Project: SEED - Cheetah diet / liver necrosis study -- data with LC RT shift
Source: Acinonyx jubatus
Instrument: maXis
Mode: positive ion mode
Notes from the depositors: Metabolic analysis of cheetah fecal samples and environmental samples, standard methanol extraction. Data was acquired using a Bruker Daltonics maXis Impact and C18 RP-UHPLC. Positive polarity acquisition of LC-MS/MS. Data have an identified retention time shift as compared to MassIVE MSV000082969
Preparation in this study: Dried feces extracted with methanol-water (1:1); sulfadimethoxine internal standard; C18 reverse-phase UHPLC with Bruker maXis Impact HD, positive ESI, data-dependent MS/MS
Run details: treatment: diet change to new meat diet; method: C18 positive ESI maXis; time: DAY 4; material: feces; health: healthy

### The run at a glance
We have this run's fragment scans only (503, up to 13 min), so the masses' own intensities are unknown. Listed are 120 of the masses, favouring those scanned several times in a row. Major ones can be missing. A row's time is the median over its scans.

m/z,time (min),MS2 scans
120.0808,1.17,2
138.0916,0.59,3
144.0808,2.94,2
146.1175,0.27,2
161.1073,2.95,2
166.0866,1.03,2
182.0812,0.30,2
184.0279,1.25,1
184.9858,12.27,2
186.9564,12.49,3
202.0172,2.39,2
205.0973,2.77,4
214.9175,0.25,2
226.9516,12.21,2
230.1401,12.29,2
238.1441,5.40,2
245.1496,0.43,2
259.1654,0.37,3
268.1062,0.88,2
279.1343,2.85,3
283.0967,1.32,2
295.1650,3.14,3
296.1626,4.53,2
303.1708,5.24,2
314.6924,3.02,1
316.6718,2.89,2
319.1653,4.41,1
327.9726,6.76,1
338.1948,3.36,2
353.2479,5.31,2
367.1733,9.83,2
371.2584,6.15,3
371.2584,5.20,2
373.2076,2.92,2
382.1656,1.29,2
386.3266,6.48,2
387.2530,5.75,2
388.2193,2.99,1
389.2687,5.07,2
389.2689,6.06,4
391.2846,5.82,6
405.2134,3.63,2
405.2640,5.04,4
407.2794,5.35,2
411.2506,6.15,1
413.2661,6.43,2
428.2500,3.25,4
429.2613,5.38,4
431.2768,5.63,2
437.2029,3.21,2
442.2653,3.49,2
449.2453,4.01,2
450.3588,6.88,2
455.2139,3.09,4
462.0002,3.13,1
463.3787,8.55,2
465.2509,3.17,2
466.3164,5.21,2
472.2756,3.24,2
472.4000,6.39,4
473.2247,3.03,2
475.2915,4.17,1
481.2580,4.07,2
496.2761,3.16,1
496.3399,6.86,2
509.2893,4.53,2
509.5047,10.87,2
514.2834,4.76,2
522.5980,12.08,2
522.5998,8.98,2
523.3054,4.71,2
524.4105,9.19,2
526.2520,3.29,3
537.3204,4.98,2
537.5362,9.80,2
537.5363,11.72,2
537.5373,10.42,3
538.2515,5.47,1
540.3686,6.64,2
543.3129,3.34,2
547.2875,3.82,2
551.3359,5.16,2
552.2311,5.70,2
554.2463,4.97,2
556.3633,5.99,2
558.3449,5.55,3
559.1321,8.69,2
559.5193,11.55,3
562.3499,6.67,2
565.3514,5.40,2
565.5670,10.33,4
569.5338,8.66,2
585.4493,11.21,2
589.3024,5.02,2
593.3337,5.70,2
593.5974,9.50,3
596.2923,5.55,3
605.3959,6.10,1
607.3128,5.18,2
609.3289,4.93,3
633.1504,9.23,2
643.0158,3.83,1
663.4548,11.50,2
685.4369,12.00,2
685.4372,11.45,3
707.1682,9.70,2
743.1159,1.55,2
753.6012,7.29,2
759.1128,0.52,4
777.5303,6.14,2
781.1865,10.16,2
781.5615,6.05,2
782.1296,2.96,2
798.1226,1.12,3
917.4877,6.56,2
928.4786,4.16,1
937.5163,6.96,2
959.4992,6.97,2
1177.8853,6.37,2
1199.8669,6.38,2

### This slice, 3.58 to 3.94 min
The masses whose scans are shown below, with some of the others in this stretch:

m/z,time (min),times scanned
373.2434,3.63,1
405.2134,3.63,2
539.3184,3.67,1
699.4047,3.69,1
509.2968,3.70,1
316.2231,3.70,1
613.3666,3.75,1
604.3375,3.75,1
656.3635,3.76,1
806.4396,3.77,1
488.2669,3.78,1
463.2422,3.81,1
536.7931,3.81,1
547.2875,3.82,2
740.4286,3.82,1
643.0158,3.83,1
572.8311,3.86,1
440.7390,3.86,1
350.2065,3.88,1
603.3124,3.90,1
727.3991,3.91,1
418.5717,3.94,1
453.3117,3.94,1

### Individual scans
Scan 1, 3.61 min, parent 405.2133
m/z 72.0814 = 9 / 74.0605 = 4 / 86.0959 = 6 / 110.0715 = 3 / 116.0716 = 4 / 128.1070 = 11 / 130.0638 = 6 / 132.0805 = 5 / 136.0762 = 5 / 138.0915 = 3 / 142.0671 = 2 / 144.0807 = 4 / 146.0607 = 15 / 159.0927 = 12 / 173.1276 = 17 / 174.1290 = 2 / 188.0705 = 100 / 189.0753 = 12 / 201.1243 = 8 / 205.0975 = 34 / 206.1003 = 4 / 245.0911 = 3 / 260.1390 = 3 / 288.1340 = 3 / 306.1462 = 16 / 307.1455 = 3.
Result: Likely CC(C)C(N)C(=O)NC(C(=O)NC(Cc1c[nH]c2ccccc12)C(=O)O)C(C)O or a close isomer (C20H28N4O5, [M+H]+). Confidence 0.73.
Fragment ions: m/z 72.0814 C4H10N+; m/z 86.0959 C5H12N+; m/z 128.1070 C7H14NO+; m/z 132.0805 C9H10N+; m/z 136.0762 C8H10NO+; m/z 146.0607 C9H8NO+; m/z 159.0927 C10H11N2+; m/z 173.1276 C8H17N2O2+; m/z 188.0705 C11H10NO2+; m/z 201.1243 C9H17N2O3+; m/z 205.0975 C11H13N2O2+

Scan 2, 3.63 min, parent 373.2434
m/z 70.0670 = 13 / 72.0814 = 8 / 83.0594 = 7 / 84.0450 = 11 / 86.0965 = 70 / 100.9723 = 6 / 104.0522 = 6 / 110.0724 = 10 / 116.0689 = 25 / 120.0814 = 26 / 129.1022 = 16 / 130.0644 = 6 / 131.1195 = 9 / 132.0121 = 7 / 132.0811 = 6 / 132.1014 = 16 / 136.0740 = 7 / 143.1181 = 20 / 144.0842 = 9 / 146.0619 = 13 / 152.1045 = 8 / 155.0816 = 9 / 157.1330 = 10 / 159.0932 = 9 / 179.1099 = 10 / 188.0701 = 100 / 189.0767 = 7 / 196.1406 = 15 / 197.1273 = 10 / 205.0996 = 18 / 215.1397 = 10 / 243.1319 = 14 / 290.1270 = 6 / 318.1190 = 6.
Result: Small ions: 155.0816 C7H11N2O2+, 143.1181 C7H15N2O+, 132.0811 C9H10N+, 129.1022 C6H13N2O+, 120.0814 C8H10N+, 86.0965 C5H12N+, 84.0450 C4H6NO+, 72.0814 C4H10N+. Often a marker: 120.0814 (phenylalanine immonium), 86.0965 (leucine or isoleucine immonium); isomers are possible.

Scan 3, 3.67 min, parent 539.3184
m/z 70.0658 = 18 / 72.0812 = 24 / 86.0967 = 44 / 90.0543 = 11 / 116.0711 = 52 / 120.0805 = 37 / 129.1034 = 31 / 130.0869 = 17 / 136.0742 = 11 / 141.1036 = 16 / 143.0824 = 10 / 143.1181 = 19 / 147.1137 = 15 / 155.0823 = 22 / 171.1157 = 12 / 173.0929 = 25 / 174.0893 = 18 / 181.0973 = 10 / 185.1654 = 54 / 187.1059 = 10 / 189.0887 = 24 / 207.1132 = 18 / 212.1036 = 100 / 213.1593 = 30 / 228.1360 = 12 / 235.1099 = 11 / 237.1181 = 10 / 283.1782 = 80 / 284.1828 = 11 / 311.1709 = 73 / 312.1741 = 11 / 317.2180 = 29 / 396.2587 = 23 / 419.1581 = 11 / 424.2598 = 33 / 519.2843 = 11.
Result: Best ion formula, uncertain: C25H43N6O7+. Confidence 0.51.
Fragment ions: m/z 70.0658 C4H8N+; m/z 72.0812 C4H10N+; m/z 86.0967 C5H12N+; m/z 90.0543 C3H8NO2+; m/z 116.0711 C5H10NO2+; m/z 120.0805 C8H10N+; m/z 130.0869 C6H12NO2+; m/z 136.0742 C6H8N4+•; m/z 143.0824 C6H11N2O2+; m/z 143.1181 C7H15N2O+; m/z 147.1137 C6H15N2O2+; m/z 155.0823 C7H11N2O2+; m/z 173.0929 C7H13N2O3+; m/z 181.0973 C9H13N2O2+; m/z 185.1654 C10H21N2O+; m/z 189.0887 C8H9N6+; m/z 207.1132 C11H15N2O2+; m/z 212.1036 C9H14N3O3+; m/z 213.1593 C11H21N2O2+; m/z 235.1099 C15H13N3+•; m/z 283.1782 C15H25NO4+•; m/z 311.1709 C14H23N4O4+; m/z 317.2180 C14H29N4O4+; m/z 424.2598 C23H32N6O2+•

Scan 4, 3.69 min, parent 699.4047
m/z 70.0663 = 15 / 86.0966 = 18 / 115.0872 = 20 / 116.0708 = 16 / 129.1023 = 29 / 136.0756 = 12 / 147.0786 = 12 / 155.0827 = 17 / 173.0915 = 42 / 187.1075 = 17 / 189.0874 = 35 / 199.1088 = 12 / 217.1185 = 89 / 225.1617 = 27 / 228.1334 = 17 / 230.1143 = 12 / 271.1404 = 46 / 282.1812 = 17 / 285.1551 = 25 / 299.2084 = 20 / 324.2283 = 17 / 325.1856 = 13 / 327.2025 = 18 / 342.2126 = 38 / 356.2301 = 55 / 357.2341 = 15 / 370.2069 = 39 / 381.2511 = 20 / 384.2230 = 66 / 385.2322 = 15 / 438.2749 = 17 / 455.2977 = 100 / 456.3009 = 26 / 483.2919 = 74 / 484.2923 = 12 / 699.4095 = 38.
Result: Small ions: 136.0756 C8H10NO+, 129.1023 C6H13N2O+, 116.0708 C5H10NO2+, 115.0872 C5H11N2O+, 86.0966 C5H12N+. Often a marker: 86.0966 (leucine or isoleucine immonium); isomers are possible.

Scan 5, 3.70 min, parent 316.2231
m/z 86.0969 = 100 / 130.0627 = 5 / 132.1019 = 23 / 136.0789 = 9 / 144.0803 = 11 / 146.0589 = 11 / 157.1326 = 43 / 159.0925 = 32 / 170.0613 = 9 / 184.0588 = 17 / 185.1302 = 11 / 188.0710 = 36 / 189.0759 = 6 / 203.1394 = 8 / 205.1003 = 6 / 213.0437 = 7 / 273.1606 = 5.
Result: Ion C15H30N3O4+, likely [M+H]+ of C15H29N3O4; structure open. A better scan would help confirm this. Confidence 0.93.
Possible structures for C15H29N3O4 [M+H]+ (probability): Leu-Ala-Leu, CC(C)CC(N)C(=O)NC(C)C(=O)NC(CC(C)C)C(=O)O 12%; none of these 88%
Fragment ions: m/z 86.0969 C5H12N+; m/z 132.1019 C6H14NO2+; m/z 144.0803 C10H10N+; m/z 159.0925 C10H11N2+; m/z 203.1394 C9H19N2O3+

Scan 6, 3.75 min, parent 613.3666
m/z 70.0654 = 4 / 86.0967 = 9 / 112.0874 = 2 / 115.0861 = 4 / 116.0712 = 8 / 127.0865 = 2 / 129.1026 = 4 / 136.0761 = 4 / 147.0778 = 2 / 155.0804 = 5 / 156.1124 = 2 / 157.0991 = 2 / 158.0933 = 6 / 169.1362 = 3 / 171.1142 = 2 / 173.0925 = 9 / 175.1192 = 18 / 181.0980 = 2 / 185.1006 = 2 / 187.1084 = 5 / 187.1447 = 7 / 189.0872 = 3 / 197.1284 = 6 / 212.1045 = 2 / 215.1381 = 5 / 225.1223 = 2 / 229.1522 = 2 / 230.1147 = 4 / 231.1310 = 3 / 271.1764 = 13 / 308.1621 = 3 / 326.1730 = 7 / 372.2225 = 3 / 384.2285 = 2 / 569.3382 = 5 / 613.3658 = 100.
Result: Ion C27H49N8O8+, likely [M+H]+ of C27H48N8O8; structure open. Confidence 0.86.
Fragment ions: m/z 70.0654 C4H8N+; m/z 86.0967 C5H12N+; m/z 112.0874 C5H10N3+; m/z 115.0861 C5H11N2O+; m/z 116.0712 C5H10NO2+; m/z 127.0865 C6H11N2O+; m/z 129.1026 C6H13N2O+; m/z 136.0761 C8H10NO+; m/z 155.0804 C5H9N5O+•; m/z 156.1124 C7H14N3O+; m/z 158.0933 C6H12N3O2+; m/z 173.0925 C7H13N2O3+; m/z 175.1192 C6H15N4O2+; m/z 181.0980 C9H13N2O2+; m/z 187.1084 C8H15N2O3+; m/z 187.1447 C9H19N2O2+; m/z 189.0872 C7H13N2O4+; m/z 197.1284 C10H17N2O2+; m/z 212.1045 C11H16O4+•; m/z 225.1223 C9H15N5O2+•; m/z 271.1764 C12H23N4O3+; m/z 308.1621 C16H18N7+; m/z 326.1730 C16H20N7O+; m/z 613.3658 C27H49N8O8+ (precursor)

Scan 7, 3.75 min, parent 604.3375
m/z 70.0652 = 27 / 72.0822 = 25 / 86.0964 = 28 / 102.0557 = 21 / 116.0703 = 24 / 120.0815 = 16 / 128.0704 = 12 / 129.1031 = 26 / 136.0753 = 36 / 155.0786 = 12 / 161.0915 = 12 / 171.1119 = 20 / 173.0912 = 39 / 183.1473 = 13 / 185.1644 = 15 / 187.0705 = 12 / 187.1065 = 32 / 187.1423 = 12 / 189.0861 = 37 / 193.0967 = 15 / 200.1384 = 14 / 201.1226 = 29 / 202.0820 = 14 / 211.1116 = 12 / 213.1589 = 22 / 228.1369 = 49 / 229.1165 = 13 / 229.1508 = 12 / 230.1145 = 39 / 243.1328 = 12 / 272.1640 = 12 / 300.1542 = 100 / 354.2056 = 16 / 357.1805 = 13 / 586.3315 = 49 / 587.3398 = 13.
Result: Best ion formula, uncertain: C29H44N7O7+. What was isolated is the M+2 isotope of that ion. Confidence 0.52.

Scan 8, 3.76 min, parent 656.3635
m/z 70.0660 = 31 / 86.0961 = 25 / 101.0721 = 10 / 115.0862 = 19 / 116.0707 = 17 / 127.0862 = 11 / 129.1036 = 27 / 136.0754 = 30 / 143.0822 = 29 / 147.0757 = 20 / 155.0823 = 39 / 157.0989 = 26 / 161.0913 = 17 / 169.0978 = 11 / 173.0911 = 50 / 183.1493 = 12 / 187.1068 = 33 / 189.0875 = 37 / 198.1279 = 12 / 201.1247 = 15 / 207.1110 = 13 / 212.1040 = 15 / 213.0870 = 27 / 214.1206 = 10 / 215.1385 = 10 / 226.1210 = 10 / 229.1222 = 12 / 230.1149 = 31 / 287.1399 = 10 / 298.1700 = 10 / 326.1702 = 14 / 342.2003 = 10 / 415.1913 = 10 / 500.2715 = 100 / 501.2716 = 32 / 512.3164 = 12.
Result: Small ions: 169.0978 C8H13N2O2+, 143.0822 C6H11N2O2+, 136.0754 C8H10NO+, 116.0707 C5H10NO2+, 115.0862 C5H11N2O+, 86.0961 C5H12N+. Often a marker: 136.0754 (tyrosine immonium), 86.0961 (leucine or isoleucine immonium); isomers are possible.

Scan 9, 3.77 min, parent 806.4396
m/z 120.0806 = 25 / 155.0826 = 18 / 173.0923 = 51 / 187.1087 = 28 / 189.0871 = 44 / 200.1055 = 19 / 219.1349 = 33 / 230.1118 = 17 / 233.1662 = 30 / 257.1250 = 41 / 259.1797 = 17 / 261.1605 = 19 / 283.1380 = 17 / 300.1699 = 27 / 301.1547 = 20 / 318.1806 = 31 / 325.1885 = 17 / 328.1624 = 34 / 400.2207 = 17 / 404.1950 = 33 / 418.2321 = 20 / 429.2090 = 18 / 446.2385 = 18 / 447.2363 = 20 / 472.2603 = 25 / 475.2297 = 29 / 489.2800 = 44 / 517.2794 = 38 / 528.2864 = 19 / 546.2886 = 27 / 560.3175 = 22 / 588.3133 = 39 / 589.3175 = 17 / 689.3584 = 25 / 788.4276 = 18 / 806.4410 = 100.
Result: Best ion formula, uncertain: C37H60N9O11+. A better scan would help confirm this. Confidence 0.69.
Fragment ions: m/z 120.0806 C8H10N+; m/z 155.0826 C7H11N2O2+; m/z 173.0923 C7H13N2O3+; m/z 187.1087 C8H15N2O3+; m/z 189.0871 C7H13N2O4+; m/z 257.1250 C10H17N4O4+; m/z 259.1797 C14H21N5+•; m/z 261.1605 C15H21N2O2+; m/z 301.1547 C17H21N2O3+; m/z 318.1806 C17H24N3O3+; m/z 404.1950 C20H22N9O+; m/z 418.2321 C18H28N9O3+; m/z 446.2385 C21H36NO9+; m/z 447.2363 C21H31N6O5+; m/z 517.2794 C29H41O8+; m/z 546.2886 C22H40N7O9+; m/z 806.4410 C37H60N9O11+ (precursor)

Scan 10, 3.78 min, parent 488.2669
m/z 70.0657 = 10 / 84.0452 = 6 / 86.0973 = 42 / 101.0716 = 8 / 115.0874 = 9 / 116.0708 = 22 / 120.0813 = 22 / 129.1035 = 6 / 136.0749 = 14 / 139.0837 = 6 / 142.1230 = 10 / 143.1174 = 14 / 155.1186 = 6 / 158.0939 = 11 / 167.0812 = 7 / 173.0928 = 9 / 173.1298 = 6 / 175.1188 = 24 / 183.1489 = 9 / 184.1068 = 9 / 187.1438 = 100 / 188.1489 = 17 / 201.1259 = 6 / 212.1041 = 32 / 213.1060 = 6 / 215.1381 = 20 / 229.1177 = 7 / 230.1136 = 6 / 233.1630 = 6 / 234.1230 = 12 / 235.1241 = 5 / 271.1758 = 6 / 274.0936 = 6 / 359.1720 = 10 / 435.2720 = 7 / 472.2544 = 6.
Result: Small ions: 173.0928 C7H13N2O3+, 155.1186 C8H15N2O+, 142.1230 C8H16NO+, 120.0813 C8H10N+, 116.0708 C5H10NO2+, 70.0657 C4H8N+. Often a marker: 120.0813 (phenylalanine immonium); isomers are possible.

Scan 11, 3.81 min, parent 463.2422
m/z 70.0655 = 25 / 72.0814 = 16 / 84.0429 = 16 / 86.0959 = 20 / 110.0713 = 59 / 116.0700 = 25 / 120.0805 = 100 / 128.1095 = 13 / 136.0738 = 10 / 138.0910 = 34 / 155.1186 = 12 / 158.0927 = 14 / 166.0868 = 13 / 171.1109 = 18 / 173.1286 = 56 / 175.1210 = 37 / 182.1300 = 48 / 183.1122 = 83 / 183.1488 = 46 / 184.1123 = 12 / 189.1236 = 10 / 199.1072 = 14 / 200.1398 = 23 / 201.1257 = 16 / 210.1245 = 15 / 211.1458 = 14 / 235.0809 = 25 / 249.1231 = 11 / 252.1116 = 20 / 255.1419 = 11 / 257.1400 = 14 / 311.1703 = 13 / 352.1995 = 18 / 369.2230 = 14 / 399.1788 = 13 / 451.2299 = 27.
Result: Small ions: 173.1286 C8H17N2O2+, 166.0868 C9H12NO2+, 158.0927 C6H12N3O2+, 155.1186 C8H15N2O+, 120.0805 C8H10N+, 110.0713 C5H8N3+, 86.0959 C5H12N+, 72.0814 C4H10N+, 70.0655 C4H8N+. Often a marker: 120.0805 (phenylalanine immonium), 110.0713 (histidine immonium), 86.0959 (leucine or isoleucine immonium); isomers are possible.

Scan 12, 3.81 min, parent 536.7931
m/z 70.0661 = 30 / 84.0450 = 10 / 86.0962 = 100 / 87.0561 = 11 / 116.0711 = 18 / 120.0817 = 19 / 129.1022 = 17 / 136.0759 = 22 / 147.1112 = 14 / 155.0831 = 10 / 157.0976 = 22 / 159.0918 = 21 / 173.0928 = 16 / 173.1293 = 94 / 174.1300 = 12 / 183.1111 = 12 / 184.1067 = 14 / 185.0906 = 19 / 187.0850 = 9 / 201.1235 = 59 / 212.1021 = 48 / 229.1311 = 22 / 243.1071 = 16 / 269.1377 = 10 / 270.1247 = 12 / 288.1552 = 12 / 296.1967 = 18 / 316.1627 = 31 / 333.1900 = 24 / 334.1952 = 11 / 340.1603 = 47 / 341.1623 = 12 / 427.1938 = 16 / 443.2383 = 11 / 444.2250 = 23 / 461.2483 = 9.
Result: Small ions: 173.0928 C7H13N2O3+, 159.0918 C10H11N2+, 157.0976 C7H13N2O2+, 136.0759 C8H10NO+, 129.1022 C6H13N2O+, 116.0711 C5H10NO2+, 86.0962 C5H12N+, 84.0450 C4H6NO+. Often a marker: 159.0918 (tryptophan immonium), 136.0759 (tyrosine immonium), 86.0962 (leucine or isoleucine immonium); isomers are possible.

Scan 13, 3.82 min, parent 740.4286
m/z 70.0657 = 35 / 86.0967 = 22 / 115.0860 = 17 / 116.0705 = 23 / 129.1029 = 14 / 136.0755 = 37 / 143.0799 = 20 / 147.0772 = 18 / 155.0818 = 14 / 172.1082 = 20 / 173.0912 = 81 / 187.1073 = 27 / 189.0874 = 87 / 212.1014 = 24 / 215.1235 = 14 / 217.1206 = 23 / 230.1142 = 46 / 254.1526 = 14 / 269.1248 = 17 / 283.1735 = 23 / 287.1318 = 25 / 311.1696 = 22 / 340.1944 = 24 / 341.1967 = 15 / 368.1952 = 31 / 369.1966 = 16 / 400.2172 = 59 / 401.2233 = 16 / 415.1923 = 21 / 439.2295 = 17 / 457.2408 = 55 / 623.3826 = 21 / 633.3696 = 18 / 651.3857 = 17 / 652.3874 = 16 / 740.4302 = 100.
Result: Small ions: 172.1082 C7H14N3O2+, 155.0818 C7H11N2O2+, 136.0755 C8H10NO+, 129.1029 C6H13N2O+, 116.0705 C5H10NO2+, 86.0967 C5H12N+, 70.0657 C4H8N+. Often a marker: 136.0755 (tyrosine immonium), 86.0967 (leucine or isoleucine immonium), 70.0657 (proline immonium); isomers are possible.

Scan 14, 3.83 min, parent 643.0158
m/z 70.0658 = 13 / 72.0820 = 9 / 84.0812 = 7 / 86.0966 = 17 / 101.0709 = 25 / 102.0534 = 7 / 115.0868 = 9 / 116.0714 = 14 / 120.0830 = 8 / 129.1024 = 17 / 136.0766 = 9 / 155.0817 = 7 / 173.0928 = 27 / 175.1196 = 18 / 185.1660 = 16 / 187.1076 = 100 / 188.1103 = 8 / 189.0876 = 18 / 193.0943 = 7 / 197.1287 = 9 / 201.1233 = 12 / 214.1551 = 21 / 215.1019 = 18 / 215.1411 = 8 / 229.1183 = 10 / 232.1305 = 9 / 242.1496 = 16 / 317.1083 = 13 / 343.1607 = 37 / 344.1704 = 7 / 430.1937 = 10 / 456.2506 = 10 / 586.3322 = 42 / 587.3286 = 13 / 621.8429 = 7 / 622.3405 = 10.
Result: Small ions: 173.0928 C7H13N2O3+, 155.0817 C7H11N2O2+, 129.1024 C6H13N2O+, 115.0868 C5H11N2O+, 101.0709 C4H9N2O+, 86.0966 C5H12N+, 84.0812 C5H10N+. Often a marker: 86.0966 (leucine or isoleucine immonium); isomers are possible.

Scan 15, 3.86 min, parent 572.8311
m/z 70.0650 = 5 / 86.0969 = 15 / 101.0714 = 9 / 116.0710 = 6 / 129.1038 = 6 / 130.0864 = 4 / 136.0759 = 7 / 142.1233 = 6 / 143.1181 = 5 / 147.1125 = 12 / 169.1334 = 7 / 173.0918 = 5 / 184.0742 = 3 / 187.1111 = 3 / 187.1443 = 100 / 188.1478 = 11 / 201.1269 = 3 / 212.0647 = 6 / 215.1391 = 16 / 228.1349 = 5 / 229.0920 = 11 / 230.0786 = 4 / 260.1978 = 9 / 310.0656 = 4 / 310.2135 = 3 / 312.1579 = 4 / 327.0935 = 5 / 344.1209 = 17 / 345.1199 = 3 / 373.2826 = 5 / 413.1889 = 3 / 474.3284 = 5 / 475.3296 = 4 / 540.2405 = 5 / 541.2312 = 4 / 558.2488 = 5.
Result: Small ions: 169.1334 C9H17N2O+, 147.1125 C6H15N2O2+, 142.1233 C8H16NO+, 136.0759 C8H10NO+, 116.0710 C5H10NO2+, 101.0714 C4H9N2O+, 86.0969 C5H12N+.

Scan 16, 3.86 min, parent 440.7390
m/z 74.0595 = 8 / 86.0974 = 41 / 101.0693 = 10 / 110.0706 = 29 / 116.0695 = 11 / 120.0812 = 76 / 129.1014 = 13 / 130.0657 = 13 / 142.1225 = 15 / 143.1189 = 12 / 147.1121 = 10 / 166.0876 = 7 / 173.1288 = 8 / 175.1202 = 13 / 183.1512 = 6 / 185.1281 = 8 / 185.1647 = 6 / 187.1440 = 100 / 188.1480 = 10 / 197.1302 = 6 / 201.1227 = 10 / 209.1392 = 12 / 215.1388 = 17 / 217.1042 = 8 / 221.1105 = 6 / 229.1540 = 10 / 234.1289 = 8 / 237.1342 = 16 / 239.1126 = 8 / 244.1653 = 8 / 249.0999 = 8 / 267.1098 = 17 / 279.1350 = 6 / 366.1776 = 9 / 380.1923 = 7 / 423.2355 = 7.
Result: Small ions: 173.1288 C8H17N2O2+, 142.1225 C8H16NO+, 130.0657 C9H8N+, 120.0812 C8H10N+. Often a marker: 120.0812 (phenylalanine immonium); isomers are possible.

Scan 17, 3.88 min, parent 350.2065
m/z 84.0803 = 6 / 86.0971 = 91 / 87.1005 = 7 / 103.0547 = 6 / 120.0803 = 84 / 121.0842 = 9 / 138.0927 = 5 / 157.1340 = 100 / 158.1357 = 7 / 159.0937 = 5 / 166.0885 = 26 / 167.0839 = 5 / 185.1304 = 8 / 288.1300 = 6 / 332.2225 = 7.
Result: Likely Ile-Ala-Phe, CCC(C)C(N)C(=O)NC(C)C(=O)NC(Cc1ccccc1)C(=O)O or a close isomer (C18H27N3O4, [M+H]+). Confidence 0.70. Likely class: Polypeptides.
Fragment ions: m/z 84.0803 C5H10N+; m/z 86.0971 C5H12N+; m/z 103.0547 C8H7+; m/z 120.0803 C8H10N+; m/z 157.1340 C8H17N2O+

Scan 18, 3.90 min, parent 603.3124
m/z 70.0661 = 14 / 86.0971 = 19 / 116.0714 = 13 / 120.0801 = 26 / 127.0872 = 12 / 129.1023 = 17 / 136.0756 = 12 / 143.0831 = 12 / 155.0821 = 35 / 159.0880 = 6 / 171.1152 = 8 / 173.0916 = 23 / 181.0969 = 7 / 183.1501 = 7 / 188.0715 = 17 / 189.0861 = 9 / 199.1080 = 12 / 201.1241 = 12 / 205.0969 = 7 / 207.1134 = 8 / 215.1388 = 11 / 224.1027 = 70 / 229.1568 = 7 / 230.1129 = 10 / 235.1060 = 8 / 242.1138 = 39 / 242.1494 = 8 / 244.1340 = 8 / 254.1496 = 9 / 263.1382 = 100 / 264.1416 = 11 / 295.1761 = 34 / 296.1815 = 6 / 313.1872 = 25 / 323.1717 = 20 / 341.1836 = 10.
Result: Ion C29H43N6O8+, likely [M+H]+ of C29H42N6O8; structure open. Confidence 0.87.
Possible structures for C29H42N6O8 [M+H]+ (probability): CC(C)C(NC(=O)C(CO)NC(=O)C1CCCN1C(=O)CN)C(=O)N1CCCC1C(=O)NC(Cc1ccccc1)C(=O)O (in silico) 14%; none of these 86%
Fragment ions: m/z 70.0661 C4H8N+; m/z 86.0971 C5H12N+; m/z 116.0714 C5H10NO2+; m/z 120.0801 C8H10N+; m/z 127.0872 C6H11N2O+; m/z 129.1023 C6H13N2O+; m/z 136.0756 C8H10NO+; m/z 155.0821 C7H11N2O2+; m/z 159.0880 C5H11N4O2+; m/z 173.0916 C7H13N2O3+; m/z 181.0969 C9H13N2O2+; m/z 183.1501 C10H19N2O+; m/z 188.0715 C11H10NO2+; m/z 199.1080 C9H15N2O3+; m/z 201.1241 C9H17N2O3+; m/z 205.0969 C11H13N2O2+; m/z 207.1134 C11H15N2O2+; m/z 215.1388 C10H19N2O3+; m/z 224.1027 C10H14N3O3+; m/z 230.1129 C9H16N3O4+; m/z 242.1138 C10H16N3O4+; m/z 242.1494 C11H20N3O3+; m/z 244.1340 C15H18NO2+; m/z 254.1496 C12H20N3O3+; m/z 263.1382 C12H17N5O2+•; m/z 313.1872 C14H25N4O4+; m/z 323.1717 C15H23N4O4+

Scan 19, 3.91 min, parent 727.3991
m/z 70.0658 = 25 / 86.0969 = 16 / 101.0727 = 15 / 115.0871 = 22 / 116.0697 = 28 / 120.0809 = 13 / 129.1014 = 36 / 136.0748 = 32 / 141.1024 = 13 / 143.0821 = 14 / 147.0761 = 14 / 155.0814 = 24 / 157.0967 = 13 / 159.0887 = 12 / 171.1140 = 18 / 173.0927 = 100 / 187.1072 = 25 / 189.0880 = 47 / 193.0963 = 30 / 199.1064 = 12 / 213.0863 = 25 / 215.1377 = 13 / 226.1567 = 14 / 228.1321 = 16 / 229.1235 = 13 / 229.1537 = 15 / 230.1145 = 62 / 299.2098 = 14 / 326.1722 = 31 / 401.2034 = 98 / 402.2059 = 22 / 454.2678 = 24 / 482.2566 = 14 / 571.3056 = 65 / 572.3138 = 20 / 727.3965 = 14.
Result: Small ions: 173.0927 C7H13N2O3+, 155.0814 C7H11N2O2+, 147.0761 C5H11N2O3+, 143.0821 C6H11N2O2+, 141.1024 C7H13N2O+, 120.0809 C8H10N+, 115.0871 C5H11N2O+, 86.0969 C5H12N+. Often a marker: 86.0969 (leucine or isoleucine immonium); isomers are possible.

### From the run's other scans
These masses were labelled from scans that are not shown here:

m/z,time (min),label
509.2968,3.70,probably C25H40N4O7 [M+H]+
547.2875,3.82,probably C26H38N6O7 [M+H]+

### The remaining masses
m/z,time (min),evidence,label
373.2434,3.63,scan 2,not assigned
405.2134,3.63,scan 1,"likely CC(C)C(N)C(=O)NC(C(=O)NC(Cc1c[nH]c2ccccc12)C(=O)O)C(C)O or an isomer, C20H28N4O5 [M+H]+"
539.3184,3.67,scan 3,tentatively C25H43N6O7+
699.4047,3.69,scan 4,not assigned
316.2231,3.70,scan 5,probably C15H29N3O4 [M+H]+
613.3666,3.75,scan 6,probably C27H48N8O8 [M+H]+
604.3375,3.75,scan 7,perhaps an isotope peak of C29H44N7O7+
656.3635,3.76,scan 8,not assigned
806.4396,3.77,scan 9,tentatively C37H60N9O11+
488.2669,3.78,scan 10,not assigned
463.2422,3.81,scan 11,not assigned
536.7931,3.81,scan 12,not assigned
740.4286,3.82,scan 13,not assigned
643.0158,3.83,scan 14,not assigned
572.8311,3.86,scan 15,not assigned
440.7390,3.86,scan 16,not assigned
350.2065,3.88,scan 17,"likely Ile-Ala-Phe or an isomer, C18H27N3O4 [M+H]+"
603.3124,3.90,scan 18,probably C29H42N6O8 [M+H]+
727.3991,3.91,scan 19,not assigned
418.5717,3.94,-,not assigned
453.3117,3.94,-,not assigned